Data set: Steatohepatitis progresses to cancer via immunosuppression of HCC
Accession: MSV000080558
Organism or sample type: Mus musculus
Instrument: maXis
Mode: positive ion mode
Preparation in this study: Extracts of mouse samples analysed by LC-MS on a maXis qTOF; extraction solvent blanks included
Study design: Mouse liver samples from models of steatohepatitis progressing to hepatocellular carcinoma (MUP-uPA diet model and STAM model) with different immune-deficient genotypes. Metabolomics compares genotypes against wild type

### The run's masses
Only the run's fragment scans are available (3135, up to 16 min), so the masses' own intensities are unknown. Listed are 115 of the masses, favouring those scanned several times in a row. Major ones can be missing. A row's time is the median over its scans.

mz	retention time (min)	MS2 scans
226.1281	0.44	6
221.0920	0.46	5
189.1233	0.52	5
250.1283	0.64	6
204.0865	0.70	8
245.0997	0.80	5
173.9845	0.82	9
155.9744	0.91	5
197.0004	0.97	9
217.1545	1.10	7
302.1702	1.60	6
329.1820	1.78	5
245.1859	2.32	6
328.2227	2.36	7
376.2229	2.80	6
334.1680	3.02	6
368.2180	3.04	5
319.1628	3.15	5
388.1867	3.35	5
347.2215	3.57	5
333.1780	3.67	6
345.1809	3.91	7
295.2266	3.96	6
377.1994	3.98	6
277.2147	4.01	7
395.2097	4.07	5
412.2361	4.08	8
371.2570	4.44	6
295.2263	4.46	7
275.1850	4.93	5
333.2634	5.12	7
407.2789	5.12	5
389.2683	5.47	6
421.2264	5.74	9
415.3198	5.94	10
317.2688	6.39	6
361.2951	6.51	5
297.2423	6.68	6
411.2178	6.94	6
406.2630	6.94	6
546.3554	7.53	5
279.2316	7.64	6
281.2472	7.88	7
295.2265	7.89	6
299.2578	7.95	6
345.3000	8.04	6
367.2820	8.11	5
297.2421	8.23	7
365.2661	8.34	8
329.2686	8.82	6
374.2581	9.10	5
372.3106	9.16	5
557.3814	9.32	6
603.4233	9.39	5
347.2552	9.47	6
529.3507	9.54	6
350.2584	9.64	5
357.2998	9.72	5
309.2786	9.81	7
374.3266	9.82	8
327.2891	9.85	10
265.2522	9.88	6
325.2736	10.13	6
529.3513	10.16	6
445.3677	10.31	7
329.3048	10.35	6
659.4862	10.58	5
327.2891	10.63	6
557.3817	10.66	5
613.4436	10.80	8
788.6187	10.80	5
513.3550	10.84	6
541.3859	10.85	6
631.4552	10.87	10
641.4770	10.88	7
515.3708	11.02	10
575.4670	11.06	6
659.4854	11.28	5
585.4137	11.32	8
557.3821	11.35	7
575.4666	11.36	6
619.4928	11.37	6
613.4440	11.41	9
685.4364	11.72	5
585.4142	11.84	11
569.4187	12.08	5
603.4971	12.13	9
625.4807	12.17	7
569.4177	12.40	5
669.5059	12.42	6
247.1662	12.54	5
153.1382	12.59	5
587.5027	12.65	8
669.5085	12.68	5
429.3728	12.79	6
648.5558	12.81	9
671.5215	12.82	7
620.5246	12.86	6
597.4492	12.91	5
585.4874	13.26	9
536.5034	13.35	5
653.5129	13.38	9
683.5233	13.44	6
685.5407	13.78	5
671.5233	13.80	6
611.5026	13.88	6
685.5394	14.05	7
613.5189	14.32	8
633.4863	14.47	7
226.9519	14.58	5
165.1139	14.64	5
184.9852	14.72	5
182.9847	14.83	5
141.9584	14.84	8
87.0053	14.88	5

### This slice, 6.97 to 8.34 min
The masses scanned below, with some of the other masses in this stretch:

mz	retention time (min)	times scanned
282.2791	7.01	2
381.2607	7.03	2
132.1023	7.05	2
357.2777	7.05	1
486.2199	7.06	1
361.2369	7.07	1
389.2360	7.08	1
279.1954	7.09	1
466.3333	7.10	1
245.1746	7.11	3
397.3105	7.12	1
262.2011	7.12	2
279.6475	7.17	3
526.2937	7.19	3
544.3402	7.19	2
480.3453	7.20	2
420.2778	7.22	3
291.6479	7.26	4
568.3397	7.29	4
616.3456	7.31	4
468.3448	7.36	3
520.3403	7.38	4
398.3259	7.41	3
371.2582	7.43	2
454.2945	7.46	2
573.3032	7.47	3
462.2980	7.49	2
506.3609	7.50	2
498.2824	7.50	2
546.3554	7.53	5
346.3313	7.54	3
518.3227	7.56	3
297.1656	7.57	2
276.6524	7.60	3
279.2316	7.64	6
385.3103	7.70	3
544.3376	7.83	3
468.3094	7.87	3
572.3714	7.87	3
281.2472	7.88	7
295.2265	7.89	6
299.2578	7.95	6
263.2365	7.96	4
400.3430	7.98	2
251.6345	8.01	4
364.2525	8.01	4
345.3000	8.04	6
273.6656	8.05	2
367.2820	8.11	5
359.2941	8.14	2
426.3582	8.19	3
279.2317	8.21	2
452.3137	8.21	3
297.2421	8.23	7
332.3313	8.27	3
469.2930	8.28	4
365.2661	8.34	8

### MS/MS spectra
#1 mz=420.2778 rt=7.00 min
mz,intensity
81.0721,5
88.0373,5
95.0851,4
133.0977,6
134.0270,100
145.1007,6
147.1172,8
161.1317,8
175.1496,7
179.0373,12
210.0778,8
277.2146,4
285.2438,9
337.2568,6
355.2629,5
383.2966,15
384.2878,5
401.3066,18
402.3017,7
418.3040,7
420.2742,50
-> Small ions: 161.1317 C12H17+, 147.1172 C11H15+, 145.1007 C11H13+. No formula scored well. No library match.

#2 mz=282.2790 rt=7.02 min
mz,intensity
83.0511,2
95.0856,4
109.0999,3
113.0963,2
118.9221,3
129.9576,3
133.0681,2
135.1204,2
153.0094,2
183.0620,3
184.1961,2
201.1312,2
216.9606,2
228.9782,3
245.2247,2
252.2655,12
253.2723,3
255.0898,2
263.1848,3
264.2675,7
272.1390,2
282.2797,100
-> The ion is C18H36NO+.

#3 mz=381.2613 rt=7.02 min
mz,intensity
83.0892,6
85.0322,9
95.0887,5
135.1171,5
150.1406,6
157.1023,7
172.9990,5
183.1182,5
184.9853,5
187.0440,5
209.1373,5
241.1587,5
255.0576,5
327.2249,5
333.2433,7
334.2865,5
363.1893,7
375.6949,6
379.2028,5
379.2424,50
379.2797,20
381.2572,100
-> Small ions: 135.1171 C10H15+. No formula scored well. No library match.

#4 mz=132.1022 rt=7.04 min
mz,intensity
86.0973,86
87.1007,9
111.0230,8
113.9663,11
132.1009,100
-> Tentatively Leucine, CC(C)CC(N)C(=O)O or a related isomer (C6H13NO2, [M+H]+). Class: Carboxylic acids and derivatives.
Peak formulas, by exact mass: 86.0973 = C5H12N+ loss of CH2O2; 132.1009 = precursor

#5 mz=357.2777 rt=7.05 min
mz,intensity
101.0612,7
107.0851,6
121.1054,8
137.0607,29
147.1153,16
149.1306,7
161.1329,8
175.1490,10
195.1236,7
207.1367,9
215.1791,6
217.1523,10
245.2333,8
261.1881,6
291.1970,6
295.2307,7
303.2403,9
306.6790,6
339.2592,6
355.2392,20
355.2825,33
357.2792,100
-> Tentative composition C24H37O2+. This scan alone may not settle the call.

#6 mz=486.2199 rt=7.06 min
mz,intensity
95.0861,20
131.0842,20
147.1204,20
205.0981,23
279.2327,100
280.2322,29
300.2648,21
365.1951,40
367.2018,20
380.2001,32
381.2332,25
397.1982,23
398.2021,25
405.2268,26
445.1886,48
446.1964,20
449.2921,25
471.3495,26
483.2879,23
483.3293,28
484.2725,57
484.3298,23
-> Small ions: 95.0861 C7H11+. No formula scored well. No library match.

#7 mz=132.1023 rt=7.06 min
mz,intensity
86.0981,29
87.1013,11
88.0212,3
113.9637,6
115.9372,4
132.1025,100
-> The ion is C6H14NO2+. This scan alone may not settle the call.

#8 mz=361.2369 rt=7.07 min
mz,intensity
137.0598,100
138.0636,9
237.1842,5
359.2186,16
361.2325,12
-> C22H33O4+; most likely C22H32O4 as [M+H]+. No structure assigned. This scan alone may not settle the call.
Peak formulas, by exact mass: 137.0598 = C8H9O2+; 237.1842 = C15H25O2+ loss of C7H8O2

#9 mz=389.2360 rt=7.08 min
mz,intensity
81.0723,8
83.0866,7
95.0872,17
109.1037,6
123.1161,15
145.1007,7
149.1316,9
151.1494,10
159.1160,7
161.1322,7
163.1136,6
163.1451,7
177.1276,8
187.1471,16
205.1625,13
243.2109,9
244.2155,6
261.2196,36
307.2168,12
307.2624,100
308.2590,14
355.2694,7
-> Tentative composition C20H37O5S+.
Peak formulas, by exact mass: 123.1161 = C9H15+; 145.1007 = C11H13+; 149.1316 = C11H17+; 159.1160 = C12H15+; 161.1322 = C12H17+; 177.1276 = C12H17O+; 205.1625 = C11H25OS+ loss of C9H12O4; 243.2109 = C18H27+; 307.2624 = C20H35O2+ loss of H2O3S

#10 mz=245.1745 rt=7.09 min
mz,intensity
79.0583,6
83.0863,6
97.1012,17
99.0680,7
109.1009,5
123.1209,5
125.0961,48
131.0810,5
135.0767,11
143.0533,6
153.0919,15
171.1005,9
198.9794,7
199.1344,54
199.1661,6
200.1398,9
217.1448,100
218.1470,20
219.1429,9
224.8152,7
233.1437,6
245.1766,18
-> Tentatively Diethyl azelate, CCOC(=O)CCCCCCCC(=O)OCC or a related isomer (C13H24O4, [M+H]+). This scan alone may not settle the call.
Peak formulas, by exact mass: 83.0863 = C6H11+ loss of C7H14O4; 97.1012 = C7H13+ loss of C6H12O4; 109.1009 = C8H13+ loss of C5H12O4; 125.0961 = C8H13O+ loss of C5H12O3; 217.1448 = C11H21O4+ loss of C2H4; 245.1766 = precursor
Ranked candidates for C13H24O4 [M+H]+: Diethyl azelate, CCOC(=O)CCCCCCCC(=O)OCC, p=38%; not listed, p=62%

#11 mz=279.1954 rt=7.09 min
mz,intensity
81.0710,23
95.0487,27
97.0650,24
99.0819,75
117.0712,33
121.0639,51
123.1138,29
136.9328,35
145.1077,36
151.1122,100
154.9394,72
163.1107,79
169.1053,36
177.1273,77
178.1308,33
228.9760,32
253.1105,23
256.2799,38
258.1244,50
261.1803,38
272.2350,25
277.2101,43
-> Small ions: 151.1122 C10H15O+, 145.1077 C5H13N4O+, 97.0650 C6H9O+. No formula scored well. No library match.

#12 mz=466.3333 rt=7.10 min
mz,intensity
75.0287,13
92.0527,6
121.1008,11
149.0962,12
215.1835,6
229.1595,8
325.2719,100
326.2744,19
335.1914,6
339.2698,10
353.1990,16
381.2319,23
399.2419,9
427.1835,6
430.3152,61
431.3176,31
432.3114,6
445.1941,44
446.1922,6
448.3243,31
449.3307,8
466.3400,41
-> C27H48NO3S+; most likely C27H47NO3S as [M+H]+. No structure assigned.

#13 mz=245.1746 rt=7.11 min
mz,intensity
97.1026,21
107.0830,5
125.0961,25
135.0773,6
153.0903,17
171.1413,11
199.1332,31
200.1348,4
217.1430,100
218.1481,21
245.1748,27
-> Tentatively Diethyl azelate, CCOC(=O)CCCCCCCC(=O)OCC or a related isomer (C13H24O4, [M+H]+). This scan alone may not settle the call.
Peak formulas, by exact mass: 125.0961 = C8H13O+ loss of C5H12O3; 199.1332 = C11H19O3+ loss of C2H6O; 217.1430 = C11H21O4+ loss of C2H4; 245.1748 = precursor
Ranked candidates for C13H24O4 [M+H]+: Diethyl azelate, CCOC(=O)CCCCCCCC(=O)OCC, p=38%; not listed, p=62%

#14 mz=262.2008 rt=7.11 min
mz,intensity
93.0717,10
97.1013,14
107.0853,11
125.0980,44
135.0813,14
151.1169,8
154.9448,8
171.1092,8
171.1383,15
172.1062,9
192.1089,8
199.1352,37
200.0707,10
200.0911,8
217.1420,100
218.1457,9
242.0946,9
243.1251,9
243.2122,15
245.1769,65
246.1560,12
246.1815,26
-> Appears at about the same time as scan 10, and the two masses fit one molecule, C13H24O4, as [M+H]+ there and [M+NH4]+ here. That would make the ion C13H28NO4+.

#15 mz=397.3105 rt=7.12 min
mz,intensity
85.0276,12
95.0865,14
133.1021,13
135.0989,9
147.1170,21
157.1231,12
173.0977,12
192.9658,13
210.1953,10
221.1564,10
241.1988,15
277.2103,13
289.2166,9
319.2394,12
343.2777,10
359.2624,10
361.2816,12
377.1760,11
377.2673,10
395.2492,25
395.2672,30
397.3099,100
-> Tentative composition C27H41O2+. This scan alone may not settle the call.

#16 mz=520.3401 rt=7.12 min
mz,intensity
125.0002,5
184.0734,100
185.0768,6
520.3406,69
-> Likely the lipid LPC 18:2 (C26H50NO7P, [M+H]+).
Peak formulas, by exact mass: 125.0002 = C2H6O4P+; 184.0734 = C5H15NO4P+; 520.3406 = precursor

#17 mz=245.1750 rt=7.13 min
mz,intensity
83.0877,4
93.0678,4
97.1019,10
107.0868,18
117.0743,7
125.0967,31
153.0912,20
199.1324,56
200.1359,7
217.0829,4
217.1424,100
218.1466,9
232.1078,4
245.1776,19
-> Tentatively Diethyl azelate, CCOC(=O)CCCCCCCC(=O)OCC or a related isomer (C13H24O4, [M+H]+). This scan alone may not settle the call.
Peak formulas, by exact mass: 97.1019 = C7H13+ loss of C6H12O4; 125.0967 = C8H13O+ loss of C5H12O3; 199.1324 = C11H19O3+ loss of C2H6O; 217.1424 = C11H21O4+ loss of C2H4; 245.1776 = precursor
Ranked candidates for C13H24O4 [M+H]+: Diethyl azelate, CCOC(=O)CCCCCCCC(=O)OCC, p=38%; not listed, p=62%

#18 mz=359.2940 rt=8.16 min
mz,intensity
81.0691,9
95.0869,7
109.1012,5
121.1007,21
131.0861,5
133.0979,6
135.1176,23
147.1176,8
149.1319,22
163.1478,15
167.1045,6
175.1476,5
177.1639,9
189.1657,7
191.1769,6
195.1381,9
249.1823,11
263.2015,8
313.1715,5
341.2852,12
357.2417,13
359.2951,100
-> The ion is C24H39O2+.
Peak formulas, by exact mass: 81.0691 = C6H9+; 109.1012 = C8H13+; 121.1007 = C9H13+; 131.0861 = C10H11+; 135.1176 = C10H15+; 147.1176 = C11H15+; 149.1319 = C11H17+; 163.1478 = C12H19+ loss of C12H20O2; 175.1476 = C13H19+ loss of C11H20O2; 177.1639 = C13H21+ loss of C11H18O2; 195.1381 = C12H19O2+ loss of C12H20; 263.2015 = C17H27O2+ loss of C7H12; 341.2852 = C24H37O+ loss of H2O; 359.2951 = precursor

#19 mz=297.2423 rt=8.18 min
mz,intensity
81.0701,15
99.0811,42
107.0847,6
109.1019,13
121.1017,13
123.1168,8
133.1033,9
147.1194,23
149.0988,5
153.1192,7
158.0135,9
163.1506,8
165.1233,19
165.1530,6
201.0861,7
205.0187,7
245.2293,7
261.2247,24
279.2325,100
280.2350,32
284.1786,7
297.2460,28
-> The ion is C18H33O3+.
Peak formulas, by exact mass: 81.0701 = C6H9+; 99.0811 = C6H11O+ loss of C12H22O2; 107.0847 = C8H11+ loss of C10H22O3; 109.1019 = C8H13+ loss of C10H20O3; 121.1017 = C9H13+ loss of C9H20O3; 123.1168 = C9H15+ loss of C9H18O3; 279.2325 = C18H31O2+ loss of H2O; 297.2460 = precursor

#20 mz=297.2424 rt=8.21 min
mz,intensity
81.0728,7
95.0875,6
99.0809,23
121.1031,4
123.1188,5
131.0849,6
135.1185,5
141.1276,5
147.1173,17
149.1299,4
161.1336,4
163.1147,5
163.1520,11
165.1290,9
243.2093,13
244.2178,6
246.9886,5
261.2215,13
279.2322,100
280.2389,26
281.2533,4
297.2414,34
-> C18H33O3+; most likely C18H32O3 as [M+H]+. No structure assigned. Class: Fatty Acyls.
Peak formulas, by exact mass: 99.0809 = C6H11O+ loss of C12H22O2; 131.0849 = C10H11+; 141.1276 = C9H17O+ loss of C9H16O2; 147.1173 = C11H15+; 261.2215 = C18H29O+ loss of 2 H2O; 279.2322 = C18H31O2+ loss of H2O; 297.2414 = precursor

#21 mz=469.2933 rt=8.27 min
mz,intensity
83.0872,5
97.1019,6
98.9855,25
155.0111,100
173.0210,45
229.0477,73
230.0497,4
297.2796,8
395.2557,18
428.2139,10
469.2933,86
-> [M+H]+ of LPG O-16:1, C22H45O8P.
Peak formulas, by exact mass: 97.1019 = C7H13+; 155.0111 = C3H8O5P+; 173.0210 = C3H10O6P+; 229.0477 = C6H14O7P+; 297.2796 = C19H37O2+ loss of C3H9O6P; 395.2557 = C19H40O6P+ loss of C3H6O2; 469.2933 = precursor

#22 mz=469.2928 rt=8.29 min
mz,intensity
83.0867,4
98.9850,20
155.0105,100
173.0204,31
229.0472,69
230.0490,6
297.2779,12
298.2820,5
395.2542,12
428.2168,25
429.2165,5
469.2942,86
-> [M+H]+ of LPG O-16:1, C22H45O8P.
Peak formulas, by exact mass: 98.9850 = H4O4P+; 155.0105 = C3H8O5P+; 173.0204 = C3H10O6P+; 229.0472 = C6H14O7P+; 297.2779 = C19H37O2+ loss of C3H9O6P; 395.2542 = C19H40O6P+ loss of C3H6O2; 469.2942 = precursor

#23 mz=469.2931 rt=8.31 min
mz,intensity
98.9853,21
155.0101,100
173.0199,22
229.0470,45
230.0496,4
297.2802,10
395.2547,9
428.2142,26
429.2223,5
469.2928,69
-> [M+H]+ of LPG O-16:1, C22H45O8P.
Peak formulas, by exact mass: 155.0101 = C3H8O5P+; 229.0470 = C6H14O7P+; 297.2802 = C19H37O2+ loss of C3H9O6P; 395.2547 = C19H40O6P+ loss of C3H6O2; 469.2928 = precursor

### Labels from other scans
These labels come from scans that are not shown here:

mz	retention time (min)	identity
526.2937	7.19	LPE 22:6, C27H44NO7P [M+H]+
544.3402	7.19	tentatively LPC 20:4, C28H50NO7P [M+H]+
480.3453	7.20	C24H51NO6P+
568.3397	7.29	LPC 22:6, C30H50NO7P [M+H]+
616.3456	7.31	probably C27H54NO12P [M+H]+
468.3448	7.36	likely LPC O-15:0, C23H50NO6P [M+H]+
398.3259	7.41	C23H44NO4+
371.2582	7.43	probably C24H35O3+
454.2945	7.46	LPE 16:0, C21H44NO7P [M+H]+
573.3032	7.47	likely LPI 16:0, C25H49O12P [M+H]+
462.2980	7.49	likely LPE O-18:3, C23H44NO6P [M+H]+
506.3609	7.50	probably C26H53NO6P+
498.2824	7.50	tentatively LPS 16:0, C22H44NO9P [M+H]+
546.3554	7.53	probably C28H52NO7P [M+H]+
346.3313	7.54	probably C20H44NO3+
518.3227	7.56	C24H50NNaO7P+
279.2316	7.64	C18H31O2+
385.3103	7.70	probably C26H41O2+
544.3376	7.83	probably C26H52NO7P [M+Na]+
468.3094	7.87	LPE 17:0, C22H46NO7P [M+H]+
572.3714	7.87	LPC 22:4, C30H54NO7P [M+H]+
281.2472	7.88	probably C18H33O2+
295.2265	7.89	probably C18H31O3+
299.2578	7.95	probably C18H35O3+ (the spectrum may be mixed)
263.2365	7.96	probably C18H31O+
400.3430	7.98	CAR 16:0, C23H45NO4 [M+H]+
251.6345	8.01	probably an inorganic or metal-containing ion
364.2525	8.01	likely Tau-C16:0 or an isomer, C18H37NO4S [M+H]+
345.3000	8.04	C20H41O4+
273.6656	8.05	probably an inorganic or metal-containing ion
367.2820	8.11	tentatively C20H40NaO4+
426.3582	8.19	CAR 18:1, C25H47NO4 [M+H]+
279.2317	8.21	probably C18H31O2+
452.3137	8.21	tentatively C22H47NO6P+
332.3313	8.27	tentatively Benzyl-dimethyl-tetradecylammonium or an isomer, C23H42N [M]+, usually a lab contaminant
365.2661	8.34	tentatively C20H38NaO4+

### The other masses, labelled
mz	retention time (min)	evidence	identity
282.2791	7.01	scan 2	probably C18H36NO+
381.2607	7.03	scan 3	unlabelled
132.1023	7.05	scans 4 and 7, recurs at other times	tentatively Leucine or an isomer, C6H13NO2 [M+H]+ (perhaps background, or a peak's tail)
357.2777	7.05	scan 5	tentatively C24H37O2+
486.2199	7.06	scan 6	unlabelled
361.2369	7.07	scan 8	probably C22H32O4 [M+H]+
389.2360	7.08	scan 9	tentatively C20H37O5S+
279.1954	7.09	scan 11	unlabelled
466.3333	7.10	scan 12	probably C27H47NO3S [M+H]+
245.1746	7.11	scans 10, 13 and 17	tentatively Diethyl azelate or an isomer, C13H24O4 [M+H]+, usually a lab contaminant
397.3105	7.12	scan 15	tentatively C27H41O2+
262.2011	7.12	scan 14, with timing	probably [M+NH4]+ of the molecule that gives 245.1746 (tentatively Diethyl azelate or an isomer), usually a lab contaminant
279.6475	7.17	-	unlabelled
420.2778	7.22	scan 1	unlabelled
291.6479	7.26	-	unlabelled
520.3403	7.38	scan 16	likely LPC 18:2, C26H50NO7P [M+H]+
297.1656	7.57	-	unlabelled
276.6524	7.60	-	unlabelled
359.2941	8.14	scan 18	C24H39O2+
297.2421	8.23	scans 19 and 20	probably C18H32O3 [M+H]+
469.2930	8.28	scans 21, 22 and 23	LPG O-16:1, C22H45O8P [M+H]+

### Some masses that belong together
- At 7.11 min, 2 masses probably come from one molecule, tentatively Diethyl azelate or an isomer (C13H24O4), usually a lab contaminant: 245.1746 [M+H]+ and 262.2011 [M+NH4]+.